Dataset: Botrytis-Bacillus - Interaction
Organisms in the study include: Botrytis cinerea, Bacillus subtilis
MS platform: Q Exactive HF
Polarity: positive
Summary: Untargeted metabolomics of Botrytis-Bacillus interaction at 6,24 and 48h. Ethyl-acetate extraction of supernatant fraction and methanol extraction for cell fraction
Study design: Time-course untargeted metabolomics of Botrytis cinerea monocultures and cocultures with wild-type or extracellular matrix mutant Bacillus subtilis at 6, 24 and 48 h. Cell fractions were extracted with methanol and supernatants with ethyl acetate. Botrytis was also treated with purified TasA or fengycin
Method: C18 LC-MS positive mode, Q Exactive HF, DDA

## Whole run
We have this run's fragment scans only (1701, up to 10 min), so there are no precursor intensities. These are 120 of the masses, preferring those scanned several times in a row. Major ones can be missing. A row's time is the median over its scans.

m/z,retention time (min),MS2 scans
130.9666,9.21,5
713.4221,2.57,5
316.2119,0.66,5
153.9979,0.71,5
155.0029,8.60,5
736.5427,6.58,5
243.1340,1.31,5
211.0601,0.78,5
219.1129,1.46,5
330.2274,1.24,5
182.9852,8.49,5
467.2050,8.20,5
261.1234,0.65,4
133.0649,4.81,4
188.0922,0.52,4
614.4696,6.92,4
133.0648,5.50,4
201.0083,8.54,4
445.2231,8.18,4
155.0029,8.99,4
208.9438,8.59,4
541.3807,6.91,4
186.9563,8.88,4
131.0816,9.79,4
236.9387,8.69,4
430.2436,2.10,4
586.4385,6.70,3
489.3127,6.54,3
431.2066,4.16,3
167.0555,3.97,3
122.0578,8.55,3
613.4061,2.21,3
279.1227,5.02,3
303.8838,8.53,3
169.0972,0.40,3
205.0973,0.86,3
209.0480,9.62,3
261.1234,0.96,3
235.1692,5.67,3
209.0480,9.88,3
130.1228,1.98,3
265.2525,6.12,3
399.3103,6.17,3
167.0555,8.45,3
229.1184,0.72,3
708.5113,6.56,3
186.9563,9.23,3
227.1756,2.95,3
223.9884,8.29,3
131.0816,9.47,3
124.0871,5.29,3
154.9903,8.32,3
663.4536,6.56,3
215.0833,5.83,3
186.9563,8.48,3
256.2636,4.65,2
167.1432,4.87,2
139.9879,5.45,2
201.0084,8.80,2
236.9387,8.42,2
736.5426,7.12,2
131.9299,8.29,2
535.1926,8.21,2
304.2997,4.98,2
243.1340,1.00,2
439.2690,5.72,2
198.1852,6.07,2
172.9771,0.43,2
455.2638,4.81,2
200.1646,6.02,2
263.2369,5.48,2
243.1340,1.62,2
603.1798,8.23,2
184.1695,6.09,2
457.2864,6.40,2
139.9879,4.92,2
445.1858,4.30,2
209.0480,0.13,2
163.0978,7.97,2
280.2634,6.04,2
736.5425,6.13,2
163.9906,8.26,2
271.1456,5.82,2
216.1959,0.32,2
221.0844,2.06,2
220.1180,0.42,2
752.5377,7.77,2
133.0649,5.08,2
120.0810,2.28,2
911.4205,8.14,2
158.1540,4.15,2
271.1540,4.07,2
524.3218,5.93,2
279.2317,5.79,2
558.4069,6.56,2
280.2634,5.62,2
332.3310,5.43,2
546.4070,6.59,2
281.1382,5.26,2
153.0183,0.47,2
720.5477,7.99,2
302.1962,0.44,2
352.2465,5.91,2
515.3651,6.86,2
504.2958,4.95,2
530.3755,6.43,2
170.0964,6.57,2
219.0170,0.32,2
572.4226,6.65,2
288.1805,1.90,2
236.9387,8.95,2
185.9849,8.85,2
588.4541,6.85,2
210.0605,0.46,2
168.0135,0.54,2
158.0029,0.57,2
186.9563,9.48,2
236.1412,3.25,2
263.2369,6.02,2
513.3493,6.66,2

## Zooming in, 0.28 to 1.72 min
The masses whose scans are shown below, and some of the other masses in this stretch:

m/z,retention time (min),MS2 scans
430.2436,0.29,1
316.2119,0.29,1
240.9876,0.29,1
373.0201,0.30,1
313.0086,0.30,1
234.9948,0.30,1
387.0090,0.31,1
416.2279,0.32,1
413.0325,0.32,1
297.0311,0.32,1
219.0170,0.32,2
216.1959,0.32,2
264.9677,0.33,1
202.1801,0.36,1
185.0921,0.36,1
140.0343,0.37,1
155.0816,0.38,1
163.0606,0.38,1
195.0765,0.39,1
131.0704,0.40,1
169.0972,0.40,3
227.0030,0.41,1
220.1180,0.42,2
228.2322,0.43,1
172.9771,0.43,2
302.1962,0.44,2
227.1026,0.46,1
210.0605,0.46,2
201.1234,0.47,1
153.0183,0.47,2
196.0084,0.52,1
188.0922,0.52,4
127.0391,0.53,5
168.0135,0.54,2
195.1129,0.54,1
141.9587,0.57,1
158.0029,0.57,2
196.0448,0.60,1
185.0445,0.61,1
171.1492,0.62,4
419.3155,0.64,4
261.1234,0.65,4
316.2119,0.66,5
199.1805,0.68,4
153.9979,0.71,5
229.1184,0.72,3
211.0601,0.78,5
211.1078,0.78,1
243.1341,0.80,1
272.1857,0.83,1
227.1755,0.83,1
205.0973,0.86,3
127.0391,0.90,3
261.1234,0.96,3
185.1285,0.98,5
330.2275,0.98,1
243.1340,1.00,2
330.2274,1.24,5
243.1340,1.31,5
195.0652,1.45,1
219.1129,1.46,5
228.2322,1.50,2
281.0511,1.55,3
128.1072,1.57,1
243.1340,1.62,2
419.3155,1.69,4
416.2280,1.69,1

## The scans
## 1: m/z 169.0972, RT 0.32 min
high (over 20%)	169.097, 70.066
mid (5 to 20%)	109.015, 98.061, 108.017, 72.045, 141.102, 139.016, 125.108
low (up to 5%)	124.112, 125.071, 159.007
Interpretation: Tentatively Cyclo(-Ala-Pro), CC1N=C(O)C2CCCN2C1=O (C8H12N2O2, [M+H]+). Estimated probability 0.67. Class: Carboxylic acids and derivatives.
Peak assignments:
  70.066 C4H8N+ loss of C4H5NO2
  72.045 C3H6NO+ loss of C5H7NO
  98.061 C5H8NO+ loss of C3H5NO
  125.071 C6H9N2O+ loss of C2H4O
  125.108 C7H13N2+ loss of CO2
  141.102 C7H13N2O+ loss of CO
  169.097 C8H13N2O2+ (precursor)
Structure candidates for C8H12N2O2 [M+H]+, most likely first:
  Cyclo(-Ala-Pro), CC1N=C(O)C2CCCN2C1=O, p=67%
  none of these, p=33%

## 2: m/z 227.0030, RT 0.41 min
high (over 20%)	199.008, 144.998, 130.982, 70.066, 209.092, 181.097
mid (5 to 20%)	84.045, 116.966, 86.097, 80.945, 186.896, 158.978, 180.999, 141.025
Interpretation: Mass differences fit CO to 199.008.

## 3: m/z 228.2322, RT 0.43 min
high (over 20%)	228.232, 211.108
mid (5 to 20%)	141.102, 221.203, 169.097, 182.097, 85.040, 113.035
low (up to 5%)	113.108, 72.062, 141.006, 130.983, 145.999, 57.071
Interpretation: Best ion formula, uncertain: C14H30NO+. A better scan would help confirm this.

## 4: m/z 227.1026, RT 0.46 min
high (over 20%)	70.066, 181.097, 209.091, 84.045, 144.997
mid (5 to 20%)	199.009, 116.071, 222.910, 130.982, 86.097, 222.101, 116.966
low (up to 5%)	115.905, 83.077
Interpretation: [M+H]+ of C10H14N2O4; a weak lead is PyroGlu-Pro, O=C1CCC(C(=O)N2CCCC2C(=O)O)N1 or something close to it. Estimated probability 0.54. Class: Carboxylic acids and derivatives. A better scan would help confirm this.
Peak assignments:
  70.066 C4H8N+
  84.045 C4H6NO+
  86.097 C5H12N+
  116.071 C5H10NO2+
  181.097 C9H13N2O2+ loss of CH2O2

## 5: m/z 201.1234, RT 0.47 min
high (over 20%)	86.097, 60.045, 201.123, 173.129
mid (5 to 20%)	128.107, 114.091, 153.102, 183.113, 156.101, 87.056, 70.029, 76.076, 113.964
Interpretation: Ion C9H17N2O3+, likely [M+H]+ of C9H16N2O3; structure open. Estimated probability 0.90. Class: Carboxylic acids and derivatives.
Peak assignments:
  60.045 C2H6NO+
  70.029 C3H4NO+
  76.076 C3H10NO+
  86.097 C5H12N+
  87.056 C3H7N2O+
  114.091 C6H12NO+ loss of C3H5NO2
  128.107 C7H14NO+ loss of C2H3NO2
  153.102 C8H13N2O+ loss of CH4O2
  173.129 C8H17N2O2+ loss of CO
  183.113 C9H15N2O2+ loss of H2O
  201.123 C9H17N2O3+ (precursor)

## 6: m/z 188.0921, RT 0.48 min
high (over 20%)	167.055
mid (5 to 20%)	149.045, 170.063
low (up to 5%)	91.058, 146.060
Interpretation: Likely siloxane background ion. Estimated probability 0.95.

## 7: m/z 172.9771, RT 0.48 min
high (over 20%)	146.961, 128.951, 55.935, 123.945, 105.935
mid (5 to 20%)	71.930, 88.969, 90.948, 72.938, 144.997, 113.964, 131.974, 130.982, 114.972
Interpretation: Likely inorganic or metal-containing ion. Estimated probability 0.80.

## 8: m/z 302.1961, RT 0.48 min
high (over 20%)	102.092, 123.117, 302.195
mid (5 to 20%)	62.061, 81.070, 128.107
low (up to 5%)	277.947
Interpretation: Tentatively CC1(C)CC(OC(=O)CCC(=O)O)CC(C)(C)N1CCO (C15H27NO5, [M+H]+). Estimated probability 0.64.
Peak assignments:
  62.061 C2H8NO+
  81.070 C6H9+
  102.092 C5H12NO+
  123.117 C9H15+
  128.107 C7H14NO+
  302.195 C15H28NO5+ (precursor)
Structure candidates for C15H27NO5 [M+H]+, most likely first:
  CC1(C)CC(OC(=O)CCC(=O)O)CC(C)(C)N1CCO, p=64%
  CC1(C)CC(O)CC(C)(C)N1CCOC(=O)CCC(=O)O, p=5%
  CCON1C(C)(C)CC(OC(=O)CCC(=O)O)CC1(C)C, p=4%
  CC(O)N1C(C)(C)CC(OC(=O)CCC(=O)O)CC1(C)C, p=3%
  none of these, p=24%

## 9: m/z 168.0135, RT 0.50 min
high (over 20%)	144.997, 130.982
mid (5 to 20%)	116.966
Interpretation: Likely inorganic or metal-containing ion. A better scan would help confirm this. Estimated probability 0.78.

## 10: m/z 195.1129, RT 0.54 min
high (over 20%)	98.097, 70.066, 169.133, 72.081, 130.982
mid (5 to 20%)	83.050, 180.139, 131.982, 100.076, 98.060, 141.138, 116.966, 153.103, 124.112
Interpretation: Best ion formula, uncertain: C10H15N2O2+. Estimated probability 0.85.
Peak assignments:
  70.066 C4H8N+
  72.081 C4H10N+
  83.050 C5H7O+
  98.060 C5H8NO+ loss of C5H7NO
  98.097 C6H12N+ loss of C4H3NO2
  100.076 C5H10NO+ loss of C5H5NO
  124.112 C8H14N+ loss of C2HNO2
  153.103 C8H13N2O+ loss of C2H2O

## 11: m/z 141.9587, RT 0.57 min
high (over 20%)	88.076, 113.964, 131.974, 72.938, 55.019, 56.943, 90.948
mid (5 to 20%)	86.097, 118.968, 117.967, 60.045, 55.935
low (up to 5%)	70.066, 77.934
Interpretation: Likely iron adduct ion: FeC3H4NO2+. Estimated probability 0.92.

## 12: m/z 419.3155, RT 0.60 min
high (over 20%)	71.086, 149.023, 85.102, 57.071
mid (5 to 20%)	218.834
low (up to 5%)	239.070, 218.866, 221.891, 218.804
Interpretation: Ion C26H43O4+, likely [M+H]+ of C26H42O4; structure open. Estimated probability 0.97. Class: Benzene and substituted derivatives.
Peak assignments:
  57.071 C4H9+
  71.086 C5H11+
  85.102 C6H13+
  149.023 C8H5O3+

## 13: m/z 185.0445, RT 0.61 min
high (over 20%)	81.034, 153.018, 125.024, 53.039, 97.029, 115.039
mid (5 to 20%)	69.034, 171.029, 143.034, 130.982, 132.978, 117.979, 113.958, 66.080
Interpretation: Ion C8H9O5+, likely [M+H]+ of C8H8O5; structure open. Estimated probability 0.81.
Peak assignments:
  53.039 C4H5+
  69.034 C4H5O+
  81.034 C5H5O+
  97.029 C5H5O2+ loss of C3H4O3
  115.039 C5H7O3+ loss of C3H2O2
  125.024 C6H5O3+ loss of C2H4O2
  143.034 C6H7O4+ loss of C2H2O
  153.018 C7H5O4+ loss of CH4O
  171.029 C7H7O5+ loss of CH2

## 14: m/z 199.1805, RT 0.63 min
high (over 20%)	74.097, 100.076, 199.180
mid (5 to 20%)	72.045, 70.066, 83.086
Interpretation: Ion C11H23N2O+, likely [M+H]+ of C11H22N2O; structure open. Estimated probability 0.96. Class: Organic carbonic acids and derivatives.
Peak assignments:
  70.066 C4H8N+
  72.045 C3H6NO+
  74.097 C4H12N+
  83.086 C6H11+
  100.076 C5H10NO+ loss of C6H13N
  199.180 C11H23N2O+ (precursor)
Structure candidates for C11H22N2O [M+H]+, most likely first:
  3-cyclohexyl-1,1-diethylurea, CCN(CC)C(=O)NC1CCCCC1, p=20%
  none of these, p=80%

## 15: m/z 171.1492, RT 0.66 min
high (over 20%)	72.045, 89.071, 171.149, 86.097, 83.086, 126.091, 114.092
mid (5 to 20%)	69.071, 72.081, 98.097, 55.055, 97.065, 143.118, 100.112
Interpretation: Ion C9H19N2O+, likely [M+H]+ of C9H18N2O; structure open. Estimated probability 0.93.
Peak assignments:
  55.055 C4H7+
  69.071 C5H9+
  72.045 C3H6NO+ loss of C6H13N
  72.081 C4H10N+ loss of C5H9NO
  83.086 C6H11+ loss of C3H8N2O
  86.097 C5H12N+ loss of C4H7NO
  89.071 C3H9N2O+ loss of C6H10
  97.065 C6H9O+ loss of C3H10N2
  98.097 C6H12N+ loss of C3H7NO
  100.112 C6H14N+ loss of C3H5NO
  114.092 C6H12NO+ loss of C3H7N
  126.091 C7H12NO+ loss of C2H7N
  143.118 C7H15N2O+ loss of C2H4
  171.149 C9H19N2O+ (precursor)
Structure candidates for C9H18N2O [M+H]+, most likely first:
  3-Cyclohexyl-1,1-dimethylurea, CN(C)C(=O)NC1CCCCC1, p=37%
  none of these, p=63%

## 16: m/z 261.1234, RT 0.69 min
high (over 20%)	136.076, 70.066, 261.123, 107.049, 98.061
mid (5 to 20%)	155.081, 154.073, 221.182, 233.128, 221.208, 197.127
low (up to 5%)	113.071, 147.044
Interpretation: Neutral formula C14H16N2O3 ([M+H]+); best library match cyclo(tyrosyl-prolyl), SMILES O=C1C(Cc2ccc(O)cc2)N=C(O)C2CCCN12. Class: Organic acids and derivatives / Carboxylic acids and derivatives.
Peak assignments:
  70.066 C4H8N+ pyrrolinium (proline/pyrrolidine immonium)
  98.061 C5H8NO+
  107.049 C7H7O+ hydroxybenzyl
  113.071 C5H9N2O+
  136.076 C8H10NO+ tyrosine immonium
  147.044 C9H7O2+
  155.081 C7H11N2O2+
  261.123 C14H17N2O3+ (precursor)

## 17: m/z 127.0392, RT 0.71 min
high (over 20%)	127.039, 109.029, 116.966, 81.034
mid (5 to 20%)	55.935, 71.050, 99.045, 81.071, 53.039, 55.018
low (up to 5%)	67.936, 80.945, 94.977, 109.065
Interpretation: Ion formula C6H7O3+; adduct and structure open. Estimated probability 1.00.
Peak assignments:
  53.039 C4H5+ loss of C2H2O3
  55.018 C3H3O+ loss of C3H4O2
  71.050 C4H7O+ loss of C2O2
  81.034 C5H5O+ loss of CH2O2
  99.045 C5H7O2+ loss of CO
  109.029 C6H5O2+ loss of H2O
  127.039 C6H7O3+ (precursor)

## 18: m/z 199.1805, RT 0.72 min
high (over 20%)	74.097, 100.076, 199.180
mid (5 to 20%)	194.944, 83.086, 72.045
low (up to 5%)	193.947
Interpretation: Ion C11H23N2O+, likely [M+H]+ of C11H22N2O; structure open. Estimated probability 0.95. Class: Organic carbonic acids and derivatives.
Peak assignments:
  72.045 C3H6NO+
  74.097 C4H12N+
  83.086 C6H11+
  100.076 C5H10NO+ loss of C6H13N
  199.180 C11H23N2O+ (precursor)
Structure candidates for C11H22N2O [M+H]+, most likely first:
  3-cyclohexyl-1,1-diethylurea, CCN(CC)C(=O)NC1CCCCC1, p=20%
  none of these, p=80%

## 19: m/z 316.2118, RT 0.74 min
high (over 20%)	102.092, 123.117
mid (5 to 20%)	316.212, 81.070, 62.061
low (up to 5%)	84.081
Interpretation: Ion C16H30NO5+, likely [M+H]+ of C16H29NO5; structure open. Estimated probability 0.91. Class: Fatty Acyls.
Peak assignments:
  62.061 C2H8NO+
  81.070 C6H9+
  84.081 C5H10N+
  102.092 C5H12NO+
  123.117 C9H15+
  316.212 C16H30NO5+ (precursor)
Structure candidates for C16H29NO5 [M+H]+, most likely first:
  COC(=O)CCC(=O)OCCN1C(C)(C)CC(O)CC1(C)C, p=11%
  CC1(C)CC(OC(=O)CCCC(=O)O)CC(C)(C)N1CCO (in silico), p=3%
  COC(=O)CCC(=O)OC1CC(C)(C)N(CCO)C(C)(C)C1 (in silico), p=3%
  none of these, p=83%

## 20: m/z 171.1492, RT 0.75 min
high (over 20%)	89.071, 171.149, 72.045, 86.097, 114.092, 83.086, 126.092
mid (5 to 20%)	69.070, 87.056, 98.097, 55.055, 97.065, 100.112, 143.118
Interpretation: Ion C9H19N2O+, likely [M+H]+ of C9H18N2O; structure open. Estimated probability 0.93.
Peak assignments:
  55.055 C4H7+
  69.070 C5H9+
  72.045 C3H6NO+ loss of C6H13N
  83.086 C6H11+ loss of C3H8N2O
  86.097 C5H12N+ loss of C4H7NO
  87.056 C3H7N2O+ loss of C6H12
  89.071 C3H9N2O+ loss of C6H10
  97.065 C6H9O+ loss of C3H10N2
  98.097 C6H12N+ loss of C3H7NO
  100.112 C6H14N+ loss of C3H5NO
  114.092 C6H12NO+ loss of C3H7N
  126.092 C7H12NO+ loss of C2H7N
  143.118 C7H15N2O+ loss of C2H4
  171.149 C9H19N2O+ (precursor)
Structure candidates for C9H18N2O [M+H]+, most likely first:
  3-Cyclohexyl-1,1-dimethylurea, CN(C)C(=O)NC1CCCCC1, p=37%
  none of these, p=63%

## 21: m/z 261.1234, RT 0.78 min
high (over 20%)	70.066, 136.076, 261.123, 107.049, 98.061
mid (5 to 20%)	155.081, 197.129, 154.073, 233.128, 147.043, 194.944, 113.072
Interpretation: cyclo(tyrosyl-prolyl), C14H16N2O3, [M+H]+, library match (level 2). SMILES O=C1C(Cc2ccc(O)cc2)N=C(O)C2CCCN12.
Peak assignments:
  70.066 C4H8N+ pyrrolinium (proline/pyrrolidine immonium)
  98.061 C5H8NO+
  107.049 C7H7O+ hydroxybenzyl
  113.072 C5H9N2O+
  136.076 C8H10NO+ tyrosine immonium
  154.073 C7H10N2O2+•
  261.123 C14H17N2O3+ (precursor)

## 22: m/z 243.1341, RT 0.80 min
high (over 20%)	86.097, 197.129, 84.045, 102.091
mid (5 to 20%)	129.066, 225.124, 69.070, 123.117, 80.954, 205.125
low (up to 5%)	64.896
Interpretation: Ion C11H19N2O4+, likely [M+H]+ of C11H18N2O4; structure open. Estimated probability 0.82. Class: Carboxylic acids and derivatives.
Peak assignments:
  69.070 C5H9+
  84.045 C4H6NO+
  86.097 C5H12N+
  102.091 C5H12NO+
  123.117 C9H15+
  129.066 C5H9N2O2+
  197.129 C10H17N2O2+ loss of CH2O2
  225.124 C11H17N2O3+ loss of H2O
Structure candidates for C11H18N2O4 [M+H]+, most likely first:
  3-(5-butan-2-yl-3,6-dioxopiperazin-2-yl)propanoic acid, CCC(C)C1NC(=O)C(CCC(=O)O)NC1=O, p=7%
  PyroglutamylIsoleucine, CCC(C)C(NC(=O)C1CCC(=O)N1)C(=O)O, p=6%
  Pyroglutamylleucine, CC(C)CC(NC(=O)C1CCC(=O)N1)C(=O)O, p=5%
  none of these, p=82%

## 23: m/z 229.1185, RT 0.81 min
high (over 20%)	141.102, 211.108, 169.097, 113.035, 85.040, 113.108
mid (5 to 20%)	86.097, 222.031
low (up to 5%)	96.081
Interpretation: Ion C10H17N2O4+, likely [M+H]+ of C10H16N2O4; structure open. Estimated probability 0.96. Class: Carboxylic acids and derivatives.
Peak assignments:
  85.040 C3H5N2O+
  86.097 C5H12N+
  96.081 C6H10N+
  113.035 C4H5N2O2+
  113.108 C6H13N2+
  141.102 C7H13N2O+ loss of C3H4O3
  169.097 C8H13N2O2+ loss of C2H4O2
  211.108 C10H15N2O3+ loss of H2O
Structure candidates for C10H16N2O4 [M+H]+, most likely first:
  CC(C)CC1NC(=O)C(CC(=O)O)NC1=O, p=17%
  2-(5-butan-2-yl-3,6-dioxopiperazin-2-yl)acetic acid, CCC(C)C1NC(=O)C(CC(=O)O)NC1=O (in silico), p=4%
  none of these, p=79%

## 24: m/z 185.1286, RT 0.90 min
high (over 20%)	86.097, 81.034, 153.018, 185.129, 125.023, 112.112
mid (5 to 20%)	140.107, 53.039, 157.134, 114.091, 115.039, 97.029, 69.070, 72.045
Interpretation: Ion formula C9H17N2O2+; adduct and structure open. Estimated probability 0.97.
Peak assignments:
  53.039 C4H5+
  69.070 C5H9+
  72.045 C3H6NO+
  81.034 C5H5O+
  86.097 C5H12N+ loss of C4H5NO2
  97.029 C5H5O2+ loss of C4H12N2
  112.112 C7H14N+ loss of C2H3NO2
  114.091 C6H12NO+ loss of C3H5NO
  140.107 C8H14NO+ loss of CH3NO
  157.134 C8H17N2O+ loss of CO
  185.129 C9H17N2O2+ (precursor)
Structure candidates for C9H16N2O2 [M+H]+, most likely first:
  3-methyl-6-(2-methylpropyl)piperazine-2,5-dione, CC(C)CC1NC(=O)C(C)NC1=O, p=13%
  3-[(2S)-Butan-2-yl]-6-methylpiperazine-2,5-dione, CCC(C)C1NC(=O)C(C)NC1=O, p=5%
  none of these, p=82%

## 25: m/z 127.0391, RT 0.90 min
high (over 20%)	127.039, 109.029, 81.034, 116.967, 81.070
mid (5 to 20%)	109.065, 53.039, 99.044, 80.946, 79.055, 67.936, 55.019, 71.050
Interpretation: Ion formula C6H7O3+; adduct and structure open. Estimated probability 1.00.
Peak assignments:
  53.039 C4H5+ loss of C2H2O3
  55.019 C3H3O+ loss of C3H4O2
  71.050 C4H7O+ loss of C2O2
  81.034 C5H5O+ loss of CH2O2
  99.044 C5H7O2+ loss of CO
  109.029 C6H5O2+ loss of H2O
  127.039 C6H7O3+ (precursor)

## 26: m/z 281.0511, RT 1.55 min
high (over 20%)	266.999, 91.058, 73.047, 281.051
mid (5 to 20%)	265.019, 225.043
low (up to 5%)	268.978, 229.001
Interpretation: Likely siloxane background ion. Estimated probability 0.95.

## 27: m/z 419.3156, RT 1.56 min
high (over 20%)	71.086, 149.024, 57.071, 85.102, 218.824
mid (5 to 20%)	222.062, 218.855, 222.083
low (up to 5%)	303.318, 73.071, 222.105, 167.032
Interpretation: Ion C26H43O4+, likely [M+H]+ of C26H42O4; structure open. Estimated probability 0.96. Class: Benzene and substituted derivatives.
Peak assignments:
  57.071 C4H9+
  71.086 C5H11+
  85.102 C6H13+
  149.024 C8H5O3+

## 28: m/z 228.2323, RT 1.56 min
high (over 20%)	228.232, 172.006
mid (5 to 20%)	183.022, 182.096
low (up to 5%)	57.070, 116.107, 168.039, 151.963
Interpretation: Ion formula C14H30NO+; adduct and structure open. A better scan would help confirm this.

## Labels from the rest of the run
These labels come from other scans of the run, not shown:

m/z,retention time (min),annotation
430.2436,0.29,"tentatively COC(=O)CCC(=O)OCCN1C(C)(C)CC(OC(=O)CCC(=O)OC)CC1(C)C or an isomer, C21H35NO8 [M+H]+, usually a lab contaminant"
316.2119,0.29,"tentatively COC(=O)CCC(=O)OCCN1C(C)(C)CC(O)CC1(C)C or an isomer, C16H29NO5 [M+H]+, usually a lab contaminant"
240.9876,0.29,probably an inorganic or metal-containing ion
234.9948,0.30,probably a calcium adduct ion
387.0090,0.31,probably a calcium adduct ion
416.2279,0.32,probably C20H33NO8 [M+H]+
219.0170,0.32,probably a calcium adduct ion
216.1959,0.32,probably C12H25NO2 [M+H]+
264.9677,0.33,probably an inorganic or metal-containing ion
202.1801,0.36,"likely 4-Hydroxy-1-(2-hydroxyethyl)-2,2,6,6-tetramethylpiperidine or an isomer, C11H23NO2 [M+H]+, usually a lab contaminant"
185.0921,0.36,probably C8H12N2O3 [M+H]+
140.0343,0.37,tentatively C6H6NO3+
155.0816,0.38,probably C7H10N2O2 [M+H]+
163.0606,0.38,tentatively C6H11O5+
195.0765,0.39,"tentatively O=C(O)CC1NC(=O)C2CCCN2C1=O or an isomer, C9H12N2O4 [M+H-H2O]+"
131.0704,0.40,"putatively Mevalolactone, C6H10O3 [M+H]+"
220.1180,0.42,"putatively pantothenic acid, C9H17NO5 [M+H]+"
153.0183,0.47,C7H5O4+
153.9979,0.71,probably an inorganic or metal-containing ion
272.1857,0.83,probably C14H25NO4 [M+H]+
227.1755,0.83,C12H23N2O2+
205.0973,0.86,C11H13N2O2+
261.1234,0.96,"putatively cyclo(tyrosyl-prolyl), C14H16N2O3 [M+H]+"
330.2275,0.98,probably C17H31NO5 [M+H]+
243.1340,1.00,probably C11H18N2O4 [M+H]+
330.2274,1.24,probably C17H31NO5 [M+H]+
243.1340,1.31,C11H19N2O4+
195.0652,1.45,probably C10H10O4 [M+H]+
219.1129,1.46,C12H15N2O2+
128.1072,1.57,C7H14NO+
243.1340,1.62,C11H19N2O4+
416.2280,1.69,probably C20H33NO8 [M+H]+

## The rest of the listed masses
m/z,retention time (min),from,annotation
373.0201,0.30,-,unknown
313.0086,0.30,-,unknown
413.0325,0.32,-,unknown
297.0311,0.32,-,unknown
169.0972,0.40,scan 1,"tentatively Cyclo(-Ala-Pro), C8H12N2O2 [M+H]+"
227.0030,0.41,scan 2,unknown
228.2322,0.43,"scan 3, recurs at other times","tentatively C14H30NO+ (perhaps background, or a peak's tail)"
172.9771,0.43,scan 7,probably an inorganic or metal-containing ion
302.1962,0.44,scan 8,"tentatively CC1(C)CC(OC(=O)CCC(=O)O)CC(C)(C)N1CCO, C15H27NO5 [M+H]+, usually a lab contaminant"
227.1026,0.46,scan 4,"tentatively PyroGlu-Pro or an isomer, C10H14N2O4 [M+H]+"
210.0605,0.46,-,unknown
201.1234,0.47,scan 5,probably C9H16N2O3 [M+H]+
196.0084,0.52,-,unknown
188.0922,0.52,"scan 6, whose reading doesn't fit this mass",unknown
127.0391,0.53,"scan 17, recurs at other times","C6H7O3+ (perhaps background, or a peak's tail)"
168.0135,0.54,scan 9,probably an inorganic or metal-containing ion
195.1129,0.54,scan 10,tentatively C10H15N2O2+
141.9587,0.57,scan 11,probably an iron adduct ion
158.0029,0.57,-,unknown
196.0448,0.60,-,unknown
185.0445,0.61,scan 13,probably C8H8O5 [M+H]+
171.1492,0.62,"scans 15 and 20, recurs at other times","probably C9H18N2O [M+H]+ (perhaps background, or a peak's tail)"
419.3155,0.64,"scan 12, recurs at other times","probably C26H42O4 [M+H]+ (perhaps background, or a peak's tail)"
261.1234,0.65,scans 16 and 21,"putatively cyclo(tyrosyl-prolyl), C14H16N2O3 [M+H]+"
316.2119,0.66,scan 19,probably C16H29NO5 [M+H]+
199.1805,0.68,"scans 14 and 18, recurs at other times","probably C11H22N2O [M+H]+ (perhaps background, or a peak's tail)"
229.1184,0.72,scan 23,probably C10H16N2O4 [M+H]+
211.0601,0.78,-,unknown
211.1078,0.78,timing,probably [M+H-H2O]+ of the molecule that gives 229.1184 (C10H16N2O4)
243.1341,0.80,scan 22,probably C11H18N2O4 [M+H]+
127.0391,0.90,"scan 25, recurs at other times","C6H7O3+ (perhaps background, or a peak's tail)"
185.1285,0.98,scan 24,C9H17N2O2+
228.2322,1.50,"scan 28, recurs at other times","probably C14H30NO+ (perhaps background, or a peak's tail)"
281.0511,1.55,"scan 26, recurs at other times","probably a siloxane background ion (perhaps background, or a peak's tail)"
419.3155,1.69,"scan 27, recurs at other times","probably C26H42O4 [M+H]+ (perhaps background, or a peak's tail)"

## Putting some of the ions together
- At 0.72 min, 2 masses probably come from one molecule, C10H16N2O4: 229.1184 [M+H]+ and 211.1078 [M+H-H2O]+.